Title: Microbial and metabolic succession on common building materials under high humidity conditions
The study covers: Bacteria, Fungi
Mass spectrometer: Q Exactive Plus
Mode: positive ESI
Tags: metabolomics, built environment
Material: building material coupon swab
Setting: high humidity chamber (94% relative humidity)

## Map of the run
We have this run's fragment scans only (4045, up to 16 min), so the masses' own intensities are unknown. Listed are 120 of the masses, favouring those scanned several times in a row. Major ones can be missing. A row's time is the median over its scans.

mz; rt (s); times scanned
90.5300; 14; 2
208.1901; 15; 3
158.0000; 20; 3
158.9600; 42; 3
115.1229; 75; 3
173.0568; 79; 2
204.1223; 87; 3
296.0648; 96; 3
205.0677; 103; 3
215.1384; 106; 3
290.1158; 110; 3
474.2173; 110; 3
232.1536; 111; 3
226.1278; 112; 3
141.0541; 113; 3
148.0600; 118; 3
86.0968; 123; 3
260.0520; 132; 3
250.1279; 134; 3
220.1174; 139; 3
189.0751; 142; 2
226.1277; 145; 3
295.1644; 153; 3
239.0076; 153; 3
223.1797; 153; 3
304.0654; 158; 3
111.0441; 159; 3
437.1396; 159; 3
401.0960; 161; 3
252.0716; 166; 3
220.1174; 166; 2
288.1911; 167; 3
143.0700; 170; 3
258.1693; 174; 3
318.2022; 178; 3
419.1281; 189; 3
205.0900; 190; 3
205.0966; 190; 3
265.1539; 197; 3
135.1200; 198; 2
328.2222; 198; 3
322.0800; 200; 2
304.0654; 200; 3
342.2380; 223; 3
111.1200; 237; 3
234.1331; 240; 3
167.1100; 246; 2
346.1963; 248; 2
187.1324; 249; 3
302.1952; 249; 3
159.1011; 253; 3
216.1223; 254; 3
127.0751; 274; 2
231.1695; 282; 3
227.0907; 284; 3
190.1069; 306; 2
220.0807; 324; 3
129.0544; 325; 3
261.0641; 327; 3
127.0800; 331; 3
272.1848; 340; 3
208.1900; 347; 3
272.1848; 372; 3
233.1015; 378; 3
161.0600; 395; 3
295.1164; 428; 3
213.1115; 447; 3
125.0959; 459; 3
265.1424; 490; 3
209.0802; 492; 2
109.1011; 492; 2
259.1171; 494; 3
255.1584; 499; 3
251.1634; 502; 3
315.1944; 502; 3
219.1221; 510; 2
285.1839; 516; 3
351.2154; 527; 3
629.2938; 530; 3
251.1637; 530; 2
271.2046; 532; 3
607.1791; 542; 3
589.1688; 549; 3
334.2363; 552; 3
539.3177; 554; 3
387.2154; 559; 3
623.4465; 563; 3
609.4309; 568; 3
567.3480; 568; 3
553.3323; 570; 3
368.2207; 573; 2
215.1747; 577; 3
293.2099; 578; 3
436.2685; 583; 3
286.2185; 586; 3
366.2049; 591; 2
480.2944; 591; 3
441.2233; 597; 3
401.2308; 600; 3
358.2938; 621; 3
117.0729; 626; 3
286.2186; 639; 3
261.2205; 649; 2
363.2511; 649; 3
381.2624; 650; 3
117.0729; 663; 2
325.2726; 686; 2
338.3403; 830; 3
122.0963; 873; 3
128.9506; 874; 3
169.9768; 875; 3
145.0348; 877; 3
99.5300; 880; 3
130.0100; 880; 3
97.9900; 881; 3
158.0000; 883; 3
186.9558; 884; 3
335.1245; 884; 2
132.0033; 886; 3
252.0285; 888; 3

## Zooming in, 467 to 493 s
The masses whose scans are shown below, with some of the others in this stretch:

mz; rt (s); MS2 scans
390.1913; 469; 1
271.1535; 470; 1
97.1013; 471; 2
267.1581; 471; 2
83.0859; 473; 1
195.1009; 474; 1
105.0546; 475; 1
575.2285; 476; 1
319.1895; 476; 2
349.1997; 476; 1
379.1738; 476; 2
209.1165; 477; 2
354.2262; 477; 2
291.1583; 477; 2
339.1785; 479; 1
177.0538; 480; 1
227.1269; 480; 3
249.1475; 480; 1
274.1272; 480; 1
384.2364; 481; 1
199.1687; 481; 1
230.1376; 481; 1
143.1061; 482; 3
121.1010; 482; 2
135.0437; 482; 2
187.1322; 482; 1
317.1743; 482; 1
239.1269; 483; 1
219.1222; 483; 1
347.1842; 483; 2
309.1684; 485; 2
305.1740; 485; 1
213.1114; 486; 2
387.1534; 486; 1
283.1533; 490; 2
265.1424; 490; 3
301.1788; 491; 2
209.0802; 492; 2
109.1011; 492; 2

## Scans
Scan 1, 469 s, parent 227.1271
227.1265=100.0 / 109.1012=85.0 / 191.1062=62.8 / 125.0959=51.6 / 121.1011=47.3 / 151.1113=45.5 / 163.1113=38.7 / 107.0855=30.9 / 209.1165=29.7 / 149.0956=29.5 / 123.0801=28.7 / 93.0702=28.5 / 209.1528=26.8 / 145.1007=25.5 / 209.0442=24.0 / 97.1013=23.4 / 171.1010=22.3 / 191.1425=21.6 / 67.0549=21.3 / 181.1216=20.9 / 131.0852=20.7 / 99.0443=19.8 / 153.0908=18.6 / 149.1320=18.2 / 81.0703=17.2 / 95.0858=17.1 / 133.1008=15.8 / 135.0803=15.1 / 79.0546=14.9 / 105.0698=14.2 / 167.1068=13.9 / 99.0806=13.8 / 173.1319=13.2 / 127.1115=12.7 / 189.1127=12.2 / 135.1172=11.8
Ion C12H19O4+, likely [M+H]+ of C12H18O4; structure open. (p = 0.77).
Peak formulas, by exact mass: 227.1265: precursor; 209.1165: C12H17O3+; 191.1062: C12H15O2+; 189.1127: C9H17O4+; 181.1216: C11H17O2+; 171.1010: C9H15O3+; 167.1068: C10H15O2+; 163.1113: C11H15O+; 153.0908: C9H13O2+; 151.1113: C10H15O+; 149.1320: C11H17+; 149.0956: C10H13O+; 145.1007: C11H13+; 135.1172: C10H15+; 135.0803: C9H11O+; 133.1008: C10H13+; 131.0852: C10H11+; 127.1115: C8H15O+; 125.0959: C8H13O+; 123.0801: C8H11O+; 121.1011: C9H13+; 109.1012: C8H13+; 107.0855: C8H11+; 105.0698: C8H9+; 99.0806: C6H11O+; 99.0443: C5H7O2+; 97.1013: C7H13+; 95.0858: C7H11+; 93.0702: C7H9+; 81.0703: C6H9+; 79.0546: C6H7+; 67.0549: C5H7+

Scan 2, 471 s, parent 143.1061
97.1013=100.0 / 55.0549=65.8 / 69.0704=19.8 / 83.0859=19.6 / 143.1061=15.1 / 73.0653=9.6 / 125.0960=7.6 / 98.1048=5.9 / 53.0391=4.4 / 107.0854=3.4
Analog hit: FA 9:2 | [M+H]+ | delta -12.0000 | -C. 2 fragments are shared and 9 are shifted. Formula C8H14O2, [M+H]+. The formula is firmer than the structure.
Peak formulas, by exact mass: 143.1061: precursor; 125.0960: C8H13O+; 107.0854: C8H11+; 97.1013: C7H13+; 83.0859: C6H11+; 73.0653: C4H9O+; 69.0704: C5H9+; 55.0549: C4H7+

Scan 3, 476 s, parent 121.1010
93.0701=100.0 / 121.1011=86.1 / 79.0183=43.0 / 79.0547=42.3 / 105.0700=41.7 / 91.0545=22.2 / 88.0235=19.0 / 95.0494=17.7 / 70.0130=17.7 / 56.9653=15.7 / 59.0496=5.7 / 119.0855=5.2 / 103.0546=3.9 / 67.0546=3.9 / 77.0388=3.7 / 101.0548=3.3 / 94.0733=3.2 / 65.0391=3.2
Composition C9H13+; not identified further. (p = 0.93).
Peak formulas, by exact mass: 121.1011: precursor; 105.0700: C8H9+; 93.0701: C7H9+; 91.0545: C7H7+; 79.0547: C6H7+

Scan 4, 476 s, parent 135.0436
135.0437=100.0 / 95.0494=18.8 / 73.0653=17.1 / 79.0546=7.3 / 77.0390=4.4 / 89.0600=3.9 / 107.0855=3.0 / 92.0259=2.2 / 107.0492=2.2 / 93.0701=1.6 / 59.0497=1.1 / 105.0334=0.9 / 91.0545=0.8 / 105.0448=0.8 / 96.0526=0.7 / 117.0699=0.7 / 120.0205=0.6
Composition C8H7O2+; not identified further. (p = 1.00).
Peak formulas, by exact mass: 135.0437: precursor; 107.0492: C7H7O+; 105.0334: C7H5O+; 92.0259: C6H4O+•; 91.0545: C7H7+; 79.0546: C6H7+; 77.0390: C6H5+

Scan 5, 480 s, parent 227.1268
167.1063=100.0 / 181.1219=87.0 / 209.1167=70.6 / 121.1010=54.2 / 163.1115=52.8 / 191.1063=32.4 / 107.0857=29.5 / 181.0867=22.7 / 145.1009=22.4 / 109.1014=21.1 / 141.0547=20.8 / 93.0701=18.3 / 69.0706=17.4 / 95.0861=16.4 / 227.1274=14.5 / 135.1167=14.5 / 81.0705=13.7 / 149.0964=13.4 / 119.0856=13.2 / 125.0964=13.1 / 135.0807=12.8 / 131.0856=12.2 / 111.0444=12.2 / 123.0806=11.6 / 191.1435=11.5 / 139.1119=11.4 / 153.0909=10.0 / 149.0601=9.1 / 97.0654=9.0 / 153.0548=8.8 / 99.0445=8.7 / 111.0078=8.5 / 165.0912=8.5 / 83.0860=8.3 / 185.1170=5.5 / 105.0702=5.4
Level 3: related to the [M+H-H2O]+ ion of 5-(6-Methyl-6-hydroxyheptyl)furan-2(5H)-one, CC(C)(O)CCCCCC1C=CC(=O)O1, with +O2 (+31.9898 Da). (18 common, 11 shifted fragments) That gives C12H19O4+. The scaffold is a hypothesis.
Peak formulas, by exact mass: 227.1274: precursor; 209.1167: C12H17O3+; 191.1063: C12H15O2+; 181.1219: C11H17O2+; 181.0867: C10H13O3+; 167.1063: C10H15O2+; 165.0912: C10H13O2+; 153.0909: C9H13O2+; 153.0548: C8H9O3+; 149.0964: C10H13O+; 149.0601: C9H9O2+; 141.0547: C7H9O3+; 135.1167: C10H15+; 135.0807: C9H11O+; 131.0856: C10H11+; 121.1010: C9H13+; 119.0856: C9H11+; 111.0444: C6H7O2+; 109.1014: C8H13+; 107.0857: C8H11+; 105.0702: C8H9+; 99.0445: C5H7O2+; 97.0654: C6H9O+; 95.0861: C7H11+; 93.0701: C7H9+; 83.0860: C6H11+; 81.0705: C6H9+; 69.0706: C5H9+

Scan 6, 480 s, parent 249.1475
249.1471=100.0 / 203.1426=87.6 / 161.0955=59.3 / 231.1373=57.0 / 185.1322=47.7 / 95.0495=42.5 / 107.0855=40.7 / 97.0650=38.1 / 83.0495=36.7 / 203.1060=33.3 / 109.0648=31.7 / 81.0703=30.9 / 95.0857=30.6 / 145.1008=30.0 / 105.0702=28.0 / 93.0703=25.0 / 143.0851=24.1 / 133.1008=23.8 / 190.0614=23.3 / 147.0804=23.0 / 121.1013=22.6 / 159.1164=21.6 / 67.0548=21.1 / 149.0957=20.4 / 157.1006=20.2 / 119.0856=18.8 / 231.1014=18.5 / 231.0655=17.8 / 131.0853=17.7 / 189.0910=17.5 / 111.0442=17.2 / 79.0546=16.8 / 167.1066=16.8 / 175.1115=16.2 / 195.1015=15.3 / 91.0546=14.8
Composition C15H21O3+; not identified further. (p = 1.00).
Peak formulas, by exact mass: 249.1471: precursor; 231.1373: C15H19O2+; 203.1426: C14H19O+; 203.1060: C13H15O2+; 195.1015: C11H15O3+; 189.0910: C12H13O2+; 185.1322: C14H17+; 175.1115: C12H15O+; 167.1066: C10H15O2+; 161.0955: C11H13O+; 159.1164: C12H15+; 157.1006: C12H13+; 149.0957: C10H13O+; 147.0804: C10H11O+; 145.1008: C11H13+; 143.0851: C11H11+; 133.1008: C10H13+; 131.0853: C10H11+; 121.1013: C9H13+; 119.0856: C9H11+; 111.0442: C6H7O2+; 109.0648: C7H9O+; 107.0855: C8H11+; 105.0702: C8H9+; 97.0650: C6H9O+; 95.0857: C7H11+; 95.0495: C6H7O+; 93.0703: C7H9+; 91.0546: C7H7+; 83.0495: C5H7O+; 81.0703: C6H9+; 79.0546: C6H7+; 67.0548: C5H7+

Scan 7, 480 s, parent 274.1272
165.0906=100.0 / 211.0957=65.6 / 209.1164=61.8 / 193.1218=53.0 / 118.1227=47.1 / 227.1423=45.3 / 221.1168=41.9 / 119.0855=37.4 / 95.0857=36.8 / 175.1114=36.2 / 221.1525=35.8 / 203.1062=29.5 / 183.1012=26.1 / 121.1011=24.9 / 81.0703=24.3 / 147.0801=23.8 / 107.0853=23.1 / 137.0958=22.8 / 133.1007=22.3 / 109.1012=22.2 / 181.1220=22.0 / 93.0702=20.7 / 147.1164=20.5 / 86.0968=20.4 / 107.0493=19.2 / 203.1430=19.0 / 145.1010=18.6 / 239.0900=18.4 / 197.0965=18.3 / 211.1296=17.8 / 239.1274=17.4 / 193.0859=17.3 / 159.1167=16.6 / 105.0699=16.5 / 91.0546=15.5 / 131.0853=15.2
Tentative composition C12H20NO6+. A better scan would help confirm this. (p = 0.88).
Peak formulas, by exact mass: 211.0957: C11H15O4+; 193.0859: C11H13O3+; 183.1012: C10H15O3+; 181.1220: C11H17O2+; 165.0906: C10H13O2+; 147.1164: C11H15+; 147.0801: C10H11O+; 145.1010: C11H13+; 137.0958: C9H13O+; 133.1007: C10H13+; 131.0853: C10H11+; 121.1011: C9H13+; 119.0855: C9H11+; 109.1012: C8H13+; 107.0853: C8H11+; 107.0493: C7H7O+; 105.0699: C8H9+; 95.0857: C7H11+; 93.0702: C7H9+; 91.0546: C7H7+; 81.0703: C6H9+

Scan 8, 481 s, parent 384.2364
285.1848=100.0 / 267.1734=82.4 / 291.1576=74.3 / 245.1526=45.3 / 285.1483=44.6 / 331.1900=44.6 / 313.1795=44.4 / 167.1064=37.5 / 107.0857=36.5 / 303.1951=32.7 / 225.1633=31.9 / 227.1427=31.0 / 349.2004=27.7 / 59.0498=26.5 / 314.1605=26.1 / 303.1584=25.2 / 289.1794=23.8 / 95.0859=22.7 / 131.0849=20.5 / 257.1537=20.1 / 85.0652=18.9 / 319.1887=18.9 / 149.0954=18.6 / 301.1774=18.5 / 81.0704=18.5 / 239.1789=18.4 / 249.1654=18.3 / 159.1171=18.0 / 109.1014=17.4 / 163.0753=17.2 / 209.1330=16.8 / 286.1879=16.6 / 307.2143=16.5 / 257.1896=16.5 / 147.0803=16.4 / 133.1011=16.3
Composition C20H34NO6+; not identified further. (p = 0.96).
Peak formulas, by exact mass: 349.2004: C20H29O5+; 331.1900: C20H27O4+; 314.1605: C15H24NO6+; 313.1795: C20H25O3+; 307.2143: C18H29NO3+•; 303.1951: C19H27O3+; 303.1584: C18H23O4+; 289.1794: C18H25O3+; 285.1848: C19H25O2+; 285.1483: C18H21O3+; 267.1734: C19H23O+; 257.1896: C18H25O+; 257.1537: C17H21O2+; 239.1789: C18H23+; 225.1633: C17H21+; 209.1330: C16H17+; 167.1064: C10H15O2+; 163.0753: C10H11O2+; 159.1171: C12H15+; 149.0954: C10H13O+; 147.0803: C10H11O+; 133.1011: C10H13+; 131.0849: C10H11+; 109.1014: C8H13+; 107.0857: C8H11+; 95.0859: C7H11+; 85.0652: C5H9O+; 81.0704: C6H9+; 59.0498: C3H7O+

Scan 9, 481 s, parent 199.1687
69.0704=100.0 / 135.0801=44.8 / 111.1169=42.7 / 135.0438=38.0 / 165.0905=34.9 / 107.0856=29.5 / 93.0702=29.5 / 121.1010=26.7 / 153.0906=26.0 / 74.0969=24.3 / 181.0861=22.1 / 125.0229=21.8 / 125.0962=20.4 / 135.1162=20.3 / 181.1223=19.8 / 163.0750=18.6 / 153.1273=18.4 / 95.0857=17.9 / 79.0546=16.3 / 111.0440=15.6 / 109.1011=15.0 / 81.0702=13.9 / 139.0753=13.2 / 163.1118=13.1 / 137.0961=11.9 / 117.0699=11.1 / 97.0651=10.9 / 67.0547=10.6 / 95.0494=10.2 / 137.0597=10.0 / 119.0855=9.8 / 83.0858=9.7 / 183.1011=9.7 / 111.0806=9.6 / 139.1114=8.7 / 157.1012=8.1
Composition C12H23O2+; not identified further. (p = 1.00).
Candidates for C12H22O2 [M+H]+, with the chance of each: 5-Dodecanolide, CCCCCCCC1CCCC(=O)O1 0.04; 4-(2,2,3-trimethylcyclopentyl)butanoic acid, CC1CCC(CCCC(=O)O)C1(C)C 0.03; something else 0.93
Peak formulas, by exact mass: 153.1273: C10H17O+; 139.1114: C9H15O+; 137.0961: C9H13O+; 135.1162: C10H15+; 125.0962: C8H13O+; 121.1010: C9H13+; 119.0855: C9H11+; 111.1169: C8H15+; 111.0806: C7H11O+; 109.1011: C8H13+; 107.0856: C8H11+; 97.0651: C6H9O+; 95.0857: C7H11+; 95.0494: C6H7O+; 93.0702: C7H9+; 83.0858: C6H11+; 81.0702: C6H9+; 79.0546: C6H7+; 69.0704: C5H9+; 67.0547: C5H7+

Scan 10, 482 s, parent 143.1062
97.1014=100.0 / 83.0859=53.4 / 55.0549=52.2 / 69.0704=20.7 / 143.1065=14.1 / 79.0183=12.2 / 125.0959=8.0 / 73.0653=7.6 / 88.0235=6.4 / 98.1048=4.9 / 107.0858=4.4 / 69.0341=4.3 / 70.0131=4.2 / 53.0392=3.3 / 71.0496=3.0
Ion C8H15O2+, likely [M+H]+ of C8H14O2; structure open. (p = 0.94).
Candidates for C8H14O2 [M+H]+, with the chance of each: CCCC1CCCC(=O)O1 0.26; gamma-Octanolactone, CCCCC1CCC(=O)O1 0.13; 6,6-dimethyloxepan-2-one, CC1(C)CCCC(=O)OC1 0.03; something else 0.58
Peak formulas, by exact mass: 143.1065: precursor; 125.0959: C8H13O+; 107.0858: C8H11+; 97.1014: C7H13+; 83.0859: C6H11+; 73.0653: C4H9O+; 69.0704: C5H9+; 69.0341: C4H5O+; 55.0549: C4H7+

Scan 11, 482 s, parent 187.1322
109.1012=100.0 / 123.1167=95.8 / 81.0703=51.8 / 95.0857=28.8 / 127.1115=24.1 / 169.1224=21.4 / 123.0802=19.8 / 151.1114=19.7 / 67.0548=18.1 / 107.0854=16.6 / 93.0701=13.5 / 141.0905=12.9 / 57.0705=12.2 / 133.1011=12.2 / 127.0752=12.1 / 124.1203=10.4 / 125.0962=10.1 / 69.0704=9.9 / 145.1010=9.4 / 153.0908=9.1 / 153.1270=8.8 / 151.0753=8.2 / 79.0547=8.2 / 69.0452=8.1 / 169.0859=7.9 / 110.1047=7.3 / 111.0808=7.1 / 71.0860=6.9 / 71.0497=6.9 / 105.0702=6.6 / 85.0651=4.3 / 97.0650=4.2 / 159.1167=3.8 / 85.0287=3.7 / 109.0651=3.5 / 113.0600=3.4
Composition C10H19O3+; not identified further. (p = 1.00).
Peak formulas, by exact mass: 169.1224: C10H17O2+; 153.0908: C9H13O2+; 151.1114: C10H15O+; 141.0905: C8H13O2+; 133.1011: C10H13+; 127.1115: C8H15O+; 127.0752: C7H11O2+; 125.0962: C8H13O+; 123.1167: C9H15+; 123.0802: C8H11O+; 111.0808: C7H11O+; 109.1012: C8H13+; 107.0854: C8H11+; 105.0702: C8H9+; 97.0650: C6H9O+; 95.0857: C7H11+; 93.0701: C7H9+; 85.0651: C5H9O+; 81.0703: C6H9+; 79.0547: C6H7+; 71.0860: C5H11+; 71.0497: C4H7O+; 69.0704: C5H9+; 67.0548: C5H7+; 57.0705: C4H9+

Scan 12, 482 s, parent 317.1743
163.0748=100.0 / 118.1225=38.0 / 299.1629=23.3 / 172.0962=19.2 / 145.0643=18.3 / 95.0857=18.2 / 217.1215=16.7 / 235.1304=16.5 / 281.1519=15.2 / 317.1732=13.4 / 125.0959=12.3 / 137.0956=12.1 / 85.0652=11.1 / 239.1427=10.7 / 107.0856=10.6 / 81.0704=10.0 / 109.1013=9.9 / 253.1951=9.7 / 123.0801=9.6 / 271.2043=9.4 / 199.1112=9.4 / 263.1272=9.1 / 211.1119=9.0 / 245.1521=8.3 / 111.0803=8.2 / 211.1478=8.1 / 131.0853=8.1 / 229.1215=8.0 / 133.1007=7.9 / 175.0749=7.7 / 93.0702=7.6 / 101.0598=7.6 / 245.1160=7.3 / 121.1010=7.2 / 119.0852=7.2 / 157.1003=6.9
Composition C19H25O4+; not identified further. (p = 0.97).
Peak formulas, by exact mass: 317.1732: precursor; 299.1629: C19H23O3+; 263.1272: C15H19O4+; 239.1427: C17H19O+; 229.1215: C15H17O2+; 217.1215: C14H17O2+; 211.1478: C16H19+; 211.1119: C15H15O+; 199.1112: C14H15O+; 175.0749: C11H11O2+; 163.0748: C10H11O2+; 157.1003: C12H13+; 145.0643: C10H9O+; 137.0956: C9H13O+; 133.1007: C10H13+; 131.0853: C10H11+; 125.0959: C8H13O+; 123.0801: C8H11O+; 121.1010: C9H13+; 119.0852: C9H11+; 111.0803: C7H11O+; 109.1013: C8H13+; 107.0856: C8H11+; 101.0598: C5H9O2+; 95.0857: C7H11+; 93.0702: C7H9+; 85.0652: C5H9O+; 81.0704: C6H9+

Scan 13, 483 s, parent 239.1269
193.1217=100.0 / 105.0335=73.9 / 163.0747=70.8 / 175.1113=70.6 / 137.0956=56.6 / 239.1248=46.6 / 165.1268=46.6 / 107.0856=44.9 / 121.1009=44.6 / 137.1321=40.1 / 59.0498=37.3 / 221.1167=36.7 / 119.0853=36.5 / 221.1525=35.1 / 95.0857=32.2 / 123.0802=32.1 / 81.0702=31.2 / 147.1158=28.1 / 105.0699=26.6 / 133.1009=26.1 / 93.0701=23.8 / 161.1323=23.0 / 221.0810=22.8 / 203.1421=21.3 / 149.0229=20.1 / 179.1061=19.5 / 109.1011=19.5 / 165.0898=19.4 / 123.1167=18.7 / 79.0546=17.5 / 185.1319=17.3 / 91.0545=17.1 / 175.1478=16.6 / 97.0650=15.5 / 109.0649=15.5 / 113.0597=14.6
Composition C13H19O4+; not identified further. (p = 0.98).
Peak formulas, by exact mass: 221.1167: C13H17O3+; 193.1217: C12H17O2+; 179.1061: C11H15O2+; 175.1113: C12H15O+; 165.1268: C11H17O+; 163.0747: C10H11O2+; 161.1323: C12H17+; 137.1321: C10H17+; 137.0956: C9H13O+; 133.1009: C10H13+; 123.1167: C9H15+; 123.0802: C8H11O+; 121.1009: C9H13+; 119.0853: C9H11+; 113.0597: C6H9O2+; 109.1011: C8H13+; 109.0649: C7H9O+; 107.0856: C8H11+; 105.0699: C8H9+; 105.0335: C7H5O+; 97.0650: C6H9O+; 95.0857: C7H11+; 93.0701: C7H9+; 91.0545: C7H7+; 81.0702: C6H9+; 79.0546: C6H7+; 59.0498: C3H7O+

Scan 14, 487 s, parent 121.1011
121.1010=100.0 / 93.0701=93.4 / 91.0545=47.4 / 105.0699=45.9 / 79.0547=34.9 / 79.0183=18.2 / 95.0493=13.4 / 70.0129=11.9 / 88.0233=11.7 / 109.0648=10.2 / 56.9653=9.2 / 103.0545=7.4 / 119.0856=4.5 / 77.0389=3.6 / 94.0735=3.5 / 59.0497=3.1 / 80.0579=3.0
Composition C9H13+; not identified further. (p = 1.00).
Candidates for C9H14O [M+H-H2O]+, with the chance of each: 2-methylocta-3,5,7-trien-2-ol, C=CC=CC=CC(C)(C)O 0.03; nona-3,5,7-trien-2-ol, CC=CC=CC=CC(C)O 0.03; 2,6-dimethylhept-5-en-3-yn-2-ol, CC(C)=CC#CC(C)(C)O 0.03; something else 0.91
Peak formulas, by exact mass: 121.1010: precursor; 105.0699: C8H9+; 93.0701: C7H9+; 91.0545: C7H7+; 79.0547: C6H7+

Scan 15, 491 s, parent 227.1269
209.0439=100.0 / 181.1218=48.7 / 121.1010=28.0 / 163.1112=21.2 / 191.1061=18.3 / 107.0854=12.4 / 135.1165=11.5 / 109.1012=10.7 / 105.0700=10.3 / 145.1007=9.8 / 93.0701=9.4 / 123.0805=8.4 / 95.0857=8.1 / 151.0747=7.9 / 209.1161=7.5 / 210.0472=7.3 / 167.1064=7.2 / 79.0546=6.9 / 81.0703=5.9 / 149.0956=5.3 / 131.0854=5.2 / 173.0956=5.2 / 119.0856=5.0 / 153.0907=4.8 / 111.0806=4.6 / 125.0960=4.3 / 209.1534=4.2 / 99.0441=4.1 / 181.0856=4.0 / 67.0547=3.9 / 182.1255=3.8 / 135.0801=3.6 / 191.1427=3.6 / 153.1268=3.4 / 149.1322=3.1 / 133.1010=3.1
Ion C12H19O4+, likely [M+H]+ of C12H18O4; structure open. (p = 0.83).
Peak formulas, by exact mass: 191.1061: C12H15O2+; 181.1218: C11H17O2+; 181.0856: C10H13O3+; 173.0956: C12H13O+; 167.1064: C10H15O2+; 163.1112: C11H15O+; 153.0907: C9H13O2+; 151.0747: C9H11O2+; 149.0956: C10H13O+; 145.1007: C11H13+; 135.1165: C10H15+; 131.0854: C10H11+; 125.0960: C8H13O+; 123.0805: C8H11O+; 121.1010: C9H13+; 119.0856: C9H11+; 111.0806: C7H11O+; 109.1012: C8H13+; 107.0854: C8H11+; 105.0700: C8H9+; 99.0441: C5H7O2+; 95.0857: C7H11+; 93.0701: C7H9+; 81.0703: C6H9+; 79.0546: C6H7+

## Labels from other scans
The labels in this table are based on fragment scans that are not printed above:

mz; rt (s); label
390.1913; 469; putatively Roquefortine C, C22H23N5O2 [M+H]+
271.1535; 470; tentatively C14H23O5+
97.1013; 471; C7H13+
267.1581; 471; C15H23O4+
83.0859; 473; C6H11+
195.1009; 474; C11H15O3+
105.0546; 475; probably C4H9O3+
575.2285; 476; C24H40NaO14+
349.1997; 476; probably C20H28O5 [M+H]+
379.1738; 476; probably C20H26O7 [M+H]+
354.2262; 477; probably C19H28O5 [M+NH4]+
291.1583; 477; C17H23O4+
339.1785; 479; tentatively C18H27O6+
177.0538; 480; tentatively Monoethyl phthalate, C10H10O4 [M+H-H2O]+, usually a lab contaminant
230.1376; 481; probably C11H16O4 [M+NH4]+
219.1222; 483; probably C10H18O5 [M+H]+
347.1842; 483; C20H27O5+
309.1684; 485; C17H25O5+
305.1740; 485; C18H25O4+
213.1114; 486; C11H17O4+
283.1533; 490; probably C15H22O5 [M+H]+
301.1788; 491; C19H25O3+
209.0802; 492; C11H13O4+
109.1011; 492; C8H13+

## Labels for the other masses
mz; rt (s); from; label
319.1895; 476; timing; probably [M+H-H2O]+ of the molecule that gives 354.2262 (C19H28O5)
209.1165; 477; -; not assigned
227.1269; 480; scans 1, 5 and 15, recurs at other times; probably C12H18O4 [M+H]+ (perhaps background, or a peak's tail)
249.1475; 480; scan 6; C15H21O3+
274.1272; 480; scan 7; tentatively C12H20NO6+
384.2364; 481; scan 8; C20H34NO6+
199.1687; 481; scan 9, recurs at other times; C12H23O2+ (perhaps background, or a peak's tail)
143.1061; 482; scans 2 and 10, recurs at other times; probably C8H14O2 [M+H]+ (perhaps background, or a peak's tail)
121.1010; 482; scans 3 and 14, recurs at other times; C9H13+ (perhaps background, or a peak's tail)
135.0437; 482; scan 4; C8H7O2+
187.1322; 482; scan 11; C10H19O3+
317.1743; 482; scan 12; C19H25O4+
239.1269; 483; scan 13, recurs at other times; C13H19O4+ (perhaps background, or a peak's tail)
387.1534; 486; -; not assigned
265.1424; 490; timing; probably [M+H-H2O]+ of the molecule that gives 283.1533 (C15H22O5)

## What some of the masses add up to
- At 477 s, 2 masses probably come from one molecule, C19H28O5: 354.2262 [M+NH4]+ and 319.1895 [M+H-H2O]+.
- At 490 s, 2 masses probably come from one molecule, C15H22O5: 283.1533 [M+H]+ and 265.1424 [M+H-H2O]+.